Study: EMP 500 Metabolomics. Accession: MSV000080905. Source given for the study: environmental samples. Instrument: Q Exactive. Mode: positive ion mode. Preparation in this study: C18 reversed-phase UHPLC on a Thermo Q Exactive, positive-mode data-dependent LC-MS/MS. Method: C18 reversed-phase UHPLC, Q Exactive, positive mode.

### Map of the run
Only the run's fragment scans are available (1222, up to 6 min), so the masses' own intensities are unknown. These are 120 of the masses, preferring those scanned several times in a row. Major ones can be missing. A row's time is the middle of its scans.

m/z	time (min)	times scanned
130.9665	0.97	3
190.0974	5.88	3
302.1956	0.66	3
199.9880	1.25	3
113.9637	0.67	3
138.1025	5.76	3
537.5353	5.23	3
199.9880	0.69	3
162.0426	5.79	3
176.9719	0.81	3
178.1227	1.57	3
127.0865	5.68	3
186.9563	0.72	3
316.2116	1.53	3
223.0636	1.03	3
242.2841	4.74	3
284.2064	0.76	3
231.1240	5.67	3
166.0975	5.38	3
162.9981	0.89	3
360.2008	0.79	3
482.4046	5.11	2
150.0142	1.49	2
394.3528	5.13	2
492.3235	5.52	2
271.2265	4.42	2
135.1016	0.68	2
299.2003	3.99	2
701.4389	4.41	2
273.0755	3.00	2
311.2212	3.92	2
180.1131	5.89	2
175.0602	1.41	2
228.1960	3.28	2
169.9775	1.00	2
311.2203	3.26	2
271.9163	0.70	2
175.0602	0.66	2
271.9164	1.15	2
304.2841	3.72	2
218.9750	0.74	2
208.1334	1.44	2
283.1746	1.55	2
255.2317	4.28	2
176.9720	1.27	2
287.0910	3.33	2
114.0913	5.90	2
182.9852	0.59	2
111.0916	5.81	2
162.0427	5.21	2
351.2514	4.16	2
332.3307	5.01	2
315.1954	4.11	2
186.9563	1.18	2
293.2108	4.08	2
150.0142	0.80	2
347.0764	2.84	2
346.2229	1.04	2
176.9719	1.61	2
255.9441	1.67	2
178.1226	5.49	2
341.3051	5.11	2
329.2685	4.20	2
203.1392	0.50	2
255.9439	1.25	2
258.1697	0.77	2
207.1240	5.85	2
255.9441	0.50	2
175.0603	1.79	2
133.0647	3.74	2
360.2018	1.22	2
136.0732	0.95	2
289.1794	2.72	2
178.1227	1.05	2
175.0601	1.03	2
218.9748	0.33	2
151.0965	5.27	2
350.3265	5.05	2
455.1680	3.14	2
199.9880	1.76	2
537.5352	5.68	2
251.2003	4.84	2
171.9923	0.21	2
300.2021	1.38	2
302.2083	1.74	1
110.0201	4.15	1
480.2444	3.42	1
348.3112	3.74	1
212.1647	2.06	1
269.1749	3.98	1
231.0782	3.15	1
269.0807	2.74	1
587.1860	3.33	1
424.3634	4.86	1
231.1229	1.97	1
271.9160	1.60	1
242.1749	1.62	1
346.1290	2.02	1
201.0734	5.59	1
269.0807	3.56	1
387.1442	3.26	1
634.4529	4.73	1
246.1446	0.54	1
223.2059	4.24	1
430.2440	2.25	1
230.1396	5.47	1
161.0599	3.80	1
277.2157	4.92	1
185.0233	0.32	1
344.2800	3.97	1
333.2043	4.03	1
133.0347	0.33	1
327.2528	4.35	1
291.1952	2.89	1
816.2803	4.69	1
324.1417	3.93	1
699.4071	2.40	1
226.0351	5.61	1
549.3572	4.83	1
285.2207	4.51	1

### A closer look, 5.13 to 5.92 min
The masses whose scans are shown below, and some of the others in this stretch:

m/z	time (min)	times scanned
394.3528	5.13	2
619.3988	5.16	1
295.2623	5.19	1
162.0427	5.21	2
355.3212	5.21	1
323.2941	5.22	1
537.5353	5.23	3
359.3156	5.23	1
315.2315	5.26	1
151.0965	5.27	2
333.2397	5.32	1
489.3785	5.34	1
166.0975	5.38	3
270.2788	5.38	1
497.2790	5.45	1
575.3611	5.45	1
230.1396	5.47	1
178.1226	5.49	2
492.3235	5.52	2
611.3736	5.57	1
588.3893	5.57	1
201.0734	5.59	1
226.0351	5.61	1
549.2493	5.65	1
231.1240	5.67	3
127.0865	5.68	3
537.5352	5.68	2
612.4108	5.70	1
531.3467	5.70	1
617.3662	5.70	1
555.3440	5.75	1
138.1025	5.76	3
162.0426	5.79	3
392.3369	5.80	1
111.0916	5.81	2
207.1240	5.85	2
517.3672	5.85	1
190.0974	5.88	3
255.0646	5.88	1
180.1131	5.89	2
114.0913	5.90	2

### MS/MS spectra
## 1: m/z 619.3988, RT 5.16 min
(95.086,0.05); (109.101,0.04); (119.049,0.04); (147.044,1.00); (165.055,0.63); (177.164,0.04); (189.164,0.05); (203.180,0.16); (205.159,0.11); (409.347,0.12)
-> [M+H]+ of C39H54O6; a weak lead is 3-O-cis-Coumaroylmaslinic acid, CC1(C)CCC2(C(=O)O)CCC3(C)C(=CCC4C5(C)CC(O)C(OC(=O)C=Cc6ccc(O)cc6)C(C)(C)C5CCC43C)C2C1 or something close to it.
Chance of each structure for C39H54O6 [M+H]+: 3-O-cis-Coumaroylmaslinic acid, CC1(C)CCC2(C(=O)O)CCC3(C)C(=CCC4C5(C)CC(O)C(OC(=O)C=Cc6ccc(O)cc6)C(C)(C)C5CCC43C)C2C1: 0.19; CC1CCC2(C(=O)O)CCC3(C)C(=CCC4C5(C)CC(O)C(OC(=O)C=Cc6ccc(O)cc6)C(C)(C)C5CCC43C)C2C1C: 0.08; none of these: 0.73
Peak formulas, by exact mass: 409.347 C29H45O+; 205.159 C14H21O+; 203.180 C15H23+; 189.164 C14H21+; 177.164 C13H21+; 165.055 C9H9O3+; 147.044 C9H7O2+; 119.049 C8H7O+; 95.086 C7H11+

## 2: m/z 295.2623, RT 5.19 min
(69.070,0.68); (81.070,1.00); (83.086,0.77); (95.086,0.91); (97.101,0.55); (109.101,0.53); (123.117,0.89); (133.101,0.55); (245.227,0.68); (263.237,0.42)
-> The ion is C19H35O2+. Class: Fatty Acyls.
Peak formulas, by exact mass: 263.237 C18H31O+ loss of CH4O; 245.227 C18H29+; 133.101 C10H13+; 123.117 C9H15+ loss of C10H20O2; 109.101 C8H13+ loss of C11H22O2; 97.101 C7H13+ loss of C12H22O2; 95.086 C7H11+; 83.086 C6H11+; 81.070 C6H9+; 69.070 C5H9+

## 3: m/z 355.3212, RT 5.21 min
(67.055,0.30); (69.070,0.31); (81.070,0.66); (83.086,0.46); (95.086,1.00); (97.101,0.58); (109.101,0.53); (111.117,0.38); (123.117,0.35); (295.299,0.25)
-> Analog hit: FOH 18:2 | [M+H]+ | delta +88.0524 | +C4H8O2. Likely C22H42O3, observed as [M+H]+. The scaffold is a hypothesis.
Peak formulas, by exact mass: 123.117 C9H15+; 111.117 C8H15+; 109.101 C8H13+; 97.101 C7H13+; 95.086 C7H11+; 83.086 C6H11+; 81.070 C6H9+; 69.070 C5H9+; 67.055 C5H7+

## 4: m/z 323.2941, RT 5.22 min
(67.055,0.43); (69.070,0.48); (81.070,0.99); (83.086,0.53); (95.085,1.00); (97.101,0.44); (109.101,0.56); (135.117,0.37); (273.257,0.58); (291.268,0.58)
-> A weak lead: FA 20:1;O methyl ester, C21H40O3, [M+H-H2O]+.
Peak formulas, by exact mass: 291.268 C20H35O+ loss of CH4O; 273.257 C20H33+; 135.117 C10H15+ loss of C11H24O2; 109.101 C8H13+; 97.101 C7H13+; 95.085 C7H11+; 83.086 C6H11+; 81.070 C6H9+; 69.070 C5H9+; 67.055 C5H7+

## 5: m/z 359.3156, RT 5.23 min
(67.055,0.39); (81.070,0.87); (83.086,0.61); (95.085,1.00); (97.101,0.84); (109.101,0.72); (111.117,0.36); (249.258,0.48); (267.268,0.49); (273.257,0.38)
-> Likely formula C21H42O4 ([M+H]+, ion C21H43O4+).
Peak formulas, by exact mass: 273.257 C20H33+; 267.268 C18H35O+ loss of C3H8O3; 249.258 C18H33+; 111.117 C8H15+; 109.101 C8H13+; 97.101 C7H13+; 95.085 C7H11+; 83.086 C6H11+; 81.070 C6H9+; 67.055 C5H7+

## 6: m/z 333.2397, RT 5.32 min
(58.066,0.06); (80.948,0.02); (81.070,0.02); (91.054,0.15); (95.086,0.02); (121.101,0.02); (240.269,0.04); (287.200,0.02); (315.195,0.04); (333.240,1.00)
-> The ion is C19H34NaO3+. This ion alone may not settle the call.
Peak formulas, by exact mass: 333.240 precursor; 287.200 C17H28NaO2+ loss of C2H6O; 121.101 C9H13+; 95.086 C7H11+; 91.054 C7H7+; 81.070 C6H9+

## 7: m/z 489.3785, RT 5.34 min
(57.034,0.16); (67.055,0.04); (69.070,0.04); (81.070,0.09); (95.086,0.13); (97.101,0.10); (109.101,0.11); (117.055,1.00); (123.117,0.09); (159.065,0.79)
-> Candidate ion formulas, none certain: C27H53O7+, score 0.82. Top candidate: [M+H]+ of C27H52O7. If C27H53O7+: assigned product ions: 159.065 C7H11O4+, 123.117 C9H15+, 117.055 C5H9O3+, 109.101 C8H13+, 97.101 C7H13+, 95.086 C7H11+, 81.070 C6H9+, 69.070 C5H9+, 67.055 C5H7+, 57.034 C3H5O+.

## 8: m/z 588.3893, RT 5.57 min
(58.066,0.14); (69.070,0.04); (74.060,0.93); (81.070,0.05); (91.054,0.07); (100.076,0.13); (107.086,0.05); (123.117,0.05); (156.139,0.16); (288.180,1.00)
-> Tentative composition C34H54NO7+.
Peak formulas, by exact mass: 288.180 C14H26NO5+; 156.139 C9H18NO+; 123.117 C9H15+; 107.086 C8H11+; 100.076 C5H10NO+; 91.054 C7H7+; 81.070 C6H9+; 74.060 C3H8NO+; 69.070 C5H9+; 58.066 C3H8N+

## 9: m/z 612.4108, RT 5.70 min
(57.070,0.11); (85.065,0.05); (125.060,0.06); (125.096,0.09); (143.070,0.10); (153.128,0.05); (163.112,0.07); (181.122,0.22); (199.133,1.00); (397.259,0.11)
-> Likely formula C33H54O9 ([M+NH4]+, ion C33H58NO9+).
Chance of each structure for C33H54O9 [M+NH4]+: CCC1CC2CCC(O2)C(C)C(=O)OC(CC)CC2CCC(O2)C(C)C(=O)OC(CC)CC2CCC(O2)C(C)C(=O)O1 (in silico): 0.16; none of these: 0.84
Peak formulas, by exact mass: 397.259 C22H37O6+; 199.133 C11H19O3+; 181.122 C11H17O2+; 163.112 C11H15O+; 153.128 C10H17O+; 143.070 C7H11O3+; 125.096 C8H13O+; 125.060 C7H9O2+; 85.065 C5H9O+; 57.070 C4H9+

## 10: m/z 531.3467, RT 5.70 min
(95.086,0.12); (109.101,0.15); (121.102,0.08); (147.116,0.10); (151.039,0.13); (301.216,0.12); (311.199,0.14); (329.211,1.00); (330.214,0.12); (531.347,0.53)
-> Small ions: 147.116 C11H15+, 121.102 C9H13+, 109.101 C8H13+, 95.086 C7H11+.

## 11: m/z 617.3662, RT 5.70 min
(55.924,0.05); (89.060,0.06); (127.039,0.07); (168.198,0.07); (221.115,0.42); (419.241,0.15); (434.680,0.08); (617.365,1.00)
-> Appears at about the same time as scan 9, and the two masses fit one molecule, C33H54O9, as [M+NH4]+ there and [M+Na]+ here. That would make the ion C33H54NaO9+.
Peak formulas, by exact mass: 617.365 precursor; 419.241 C22H36NaO6+ loss of C11H18O3; 221.115 C11H18NaO3+; 127.039 C6H7O3+

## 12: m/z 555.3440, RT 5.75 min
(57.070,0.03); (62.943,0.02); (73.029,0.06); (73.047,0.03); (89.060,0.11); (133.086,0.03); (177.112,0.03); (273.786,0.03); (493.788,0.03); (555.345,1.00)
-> Small ions: 89.060 C4H9O2+, 73.029 C3H5O2+, 57.070 C4H9+. Commonly read as 89.060 (polyethylene glycol unit), though other structures fit.

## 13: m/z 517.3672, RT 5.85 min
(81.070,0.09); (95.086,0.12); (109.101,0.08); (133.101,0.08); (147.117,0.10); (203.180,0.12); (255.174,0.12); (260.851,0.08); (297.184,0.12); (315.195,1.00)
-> Candidate ion formulas, none certain: C35H49O3+, score 0.78. Top candidate: [M+H]+ of C35H48O3. If C35H49O3+: peaks explained: 315.195 C20H27O3+, 297.184 C20H25O2+, 255.174 C18H23O+, 203.180 C15H23+, 147.117 C11H15+, 133.101 C10H13+, 109.101 C8H13+, 95.086 C7H11+, 81.070 C6H9+.

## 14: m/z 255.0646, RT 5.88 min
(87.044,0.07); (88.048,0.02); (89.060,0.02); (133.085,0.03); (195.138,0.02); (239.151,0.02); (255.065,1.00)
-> Candidate ion formulas, none certain: C10H12ClN4O2+, score 0.32; C7H15N2O6S+, score 0.09. Small ions: 89.060 C4H9O2+, 87.044 C4H7O2+. Commonly read as 89.060 (polyethylene glycol unit), though other structures fit.

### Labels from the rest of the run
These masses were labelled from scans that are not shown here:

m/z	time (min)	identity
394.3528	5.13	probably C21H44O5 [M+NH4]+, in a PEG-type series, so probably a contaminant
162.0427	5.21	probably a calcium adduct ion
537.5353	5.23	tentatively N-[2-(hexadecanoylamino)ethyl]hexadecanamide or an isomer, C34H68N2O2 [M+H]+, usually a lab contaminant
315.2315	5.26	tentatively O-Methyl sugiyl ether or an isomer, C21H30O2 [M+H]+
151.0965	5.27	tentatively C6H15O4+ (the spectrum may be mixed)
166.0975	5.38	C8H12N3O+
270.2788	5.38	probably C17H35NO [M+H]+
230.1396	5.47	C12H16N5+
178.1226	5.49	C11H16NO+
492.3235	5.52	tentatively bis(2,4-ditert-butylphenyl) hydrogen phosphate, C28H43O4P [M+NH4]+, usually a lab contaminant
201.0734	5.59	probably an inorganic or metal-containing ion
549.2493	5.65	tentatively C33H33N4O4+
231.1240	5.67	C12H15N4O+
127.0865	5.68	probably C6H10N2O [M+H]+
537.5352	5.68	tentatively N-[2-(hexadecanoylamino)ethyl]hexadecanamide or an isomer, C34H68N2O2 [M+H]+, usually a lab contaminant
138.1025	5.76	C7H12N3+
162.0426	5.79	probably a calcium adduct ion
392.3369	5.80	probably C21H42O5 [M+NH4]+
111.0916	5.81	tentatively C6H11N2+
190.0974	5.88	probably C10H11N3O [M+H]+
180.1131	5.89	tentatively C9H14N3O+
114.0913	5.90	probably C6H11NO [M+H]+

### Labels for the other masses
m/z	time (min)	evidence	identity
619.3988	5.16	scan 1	tentatively 3-O-cis-Coumaroylmaslinic acid or an isomer, C39H54O6 [M+H]+
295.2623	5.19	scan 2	C19H35O2+
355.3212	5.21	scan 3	probably C22H42O3 [M+H]+
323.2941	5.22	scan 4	tentatively FA 20:1;O methyl ester, C21H40O3 [M+H-H2O]+
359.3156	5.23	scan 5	probably C21H42O4 [M+H]+
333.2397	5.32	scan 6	probably C19H34NaO3+
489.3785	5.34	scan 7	no label
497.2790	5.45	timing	probably [M+Na]+ of the molecule that gives 492.3235 (C28H43O4P), usually a lab contaminant
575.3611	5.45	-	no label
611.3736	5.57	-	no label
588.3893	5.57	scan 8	tentatively C34H54NO7+
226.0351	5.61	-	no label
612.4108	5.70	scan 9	probably C33H54O9 [M+NH4]+
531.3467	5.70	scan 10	no label
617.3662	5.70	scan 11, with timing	probably [M+Na]+ of the molecule that gives 612.4108 (C33H54O9)
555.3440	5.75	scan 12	no label
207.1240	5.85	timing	probably [M+NH4]+ of the molecule that gives 190.0974 (C10H11N3O)
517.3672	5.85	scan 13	no label
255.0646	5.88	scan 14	no label

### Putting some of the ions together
- At 5.52 min, 2 masses probably come from one molecule, tentatively bis(2,4-ditert-butylphenyl) hydrogen phosphate (C28H43O4P), usually a lab contaminant: 492.3235 [M+NH4]+ and 497.2790 [M+Na]+.
- At 5.70 min, 2 masses probably come from one molecule, C33H54O9: 612.4108 [M+NH4]+ and 617.3662 [M+Na]+.
- At 5.88 min, 2 masses probably come from one molecule, C10H11N3O: 190.0974 [M+H]+ and 207.1240 [M+NH4]+.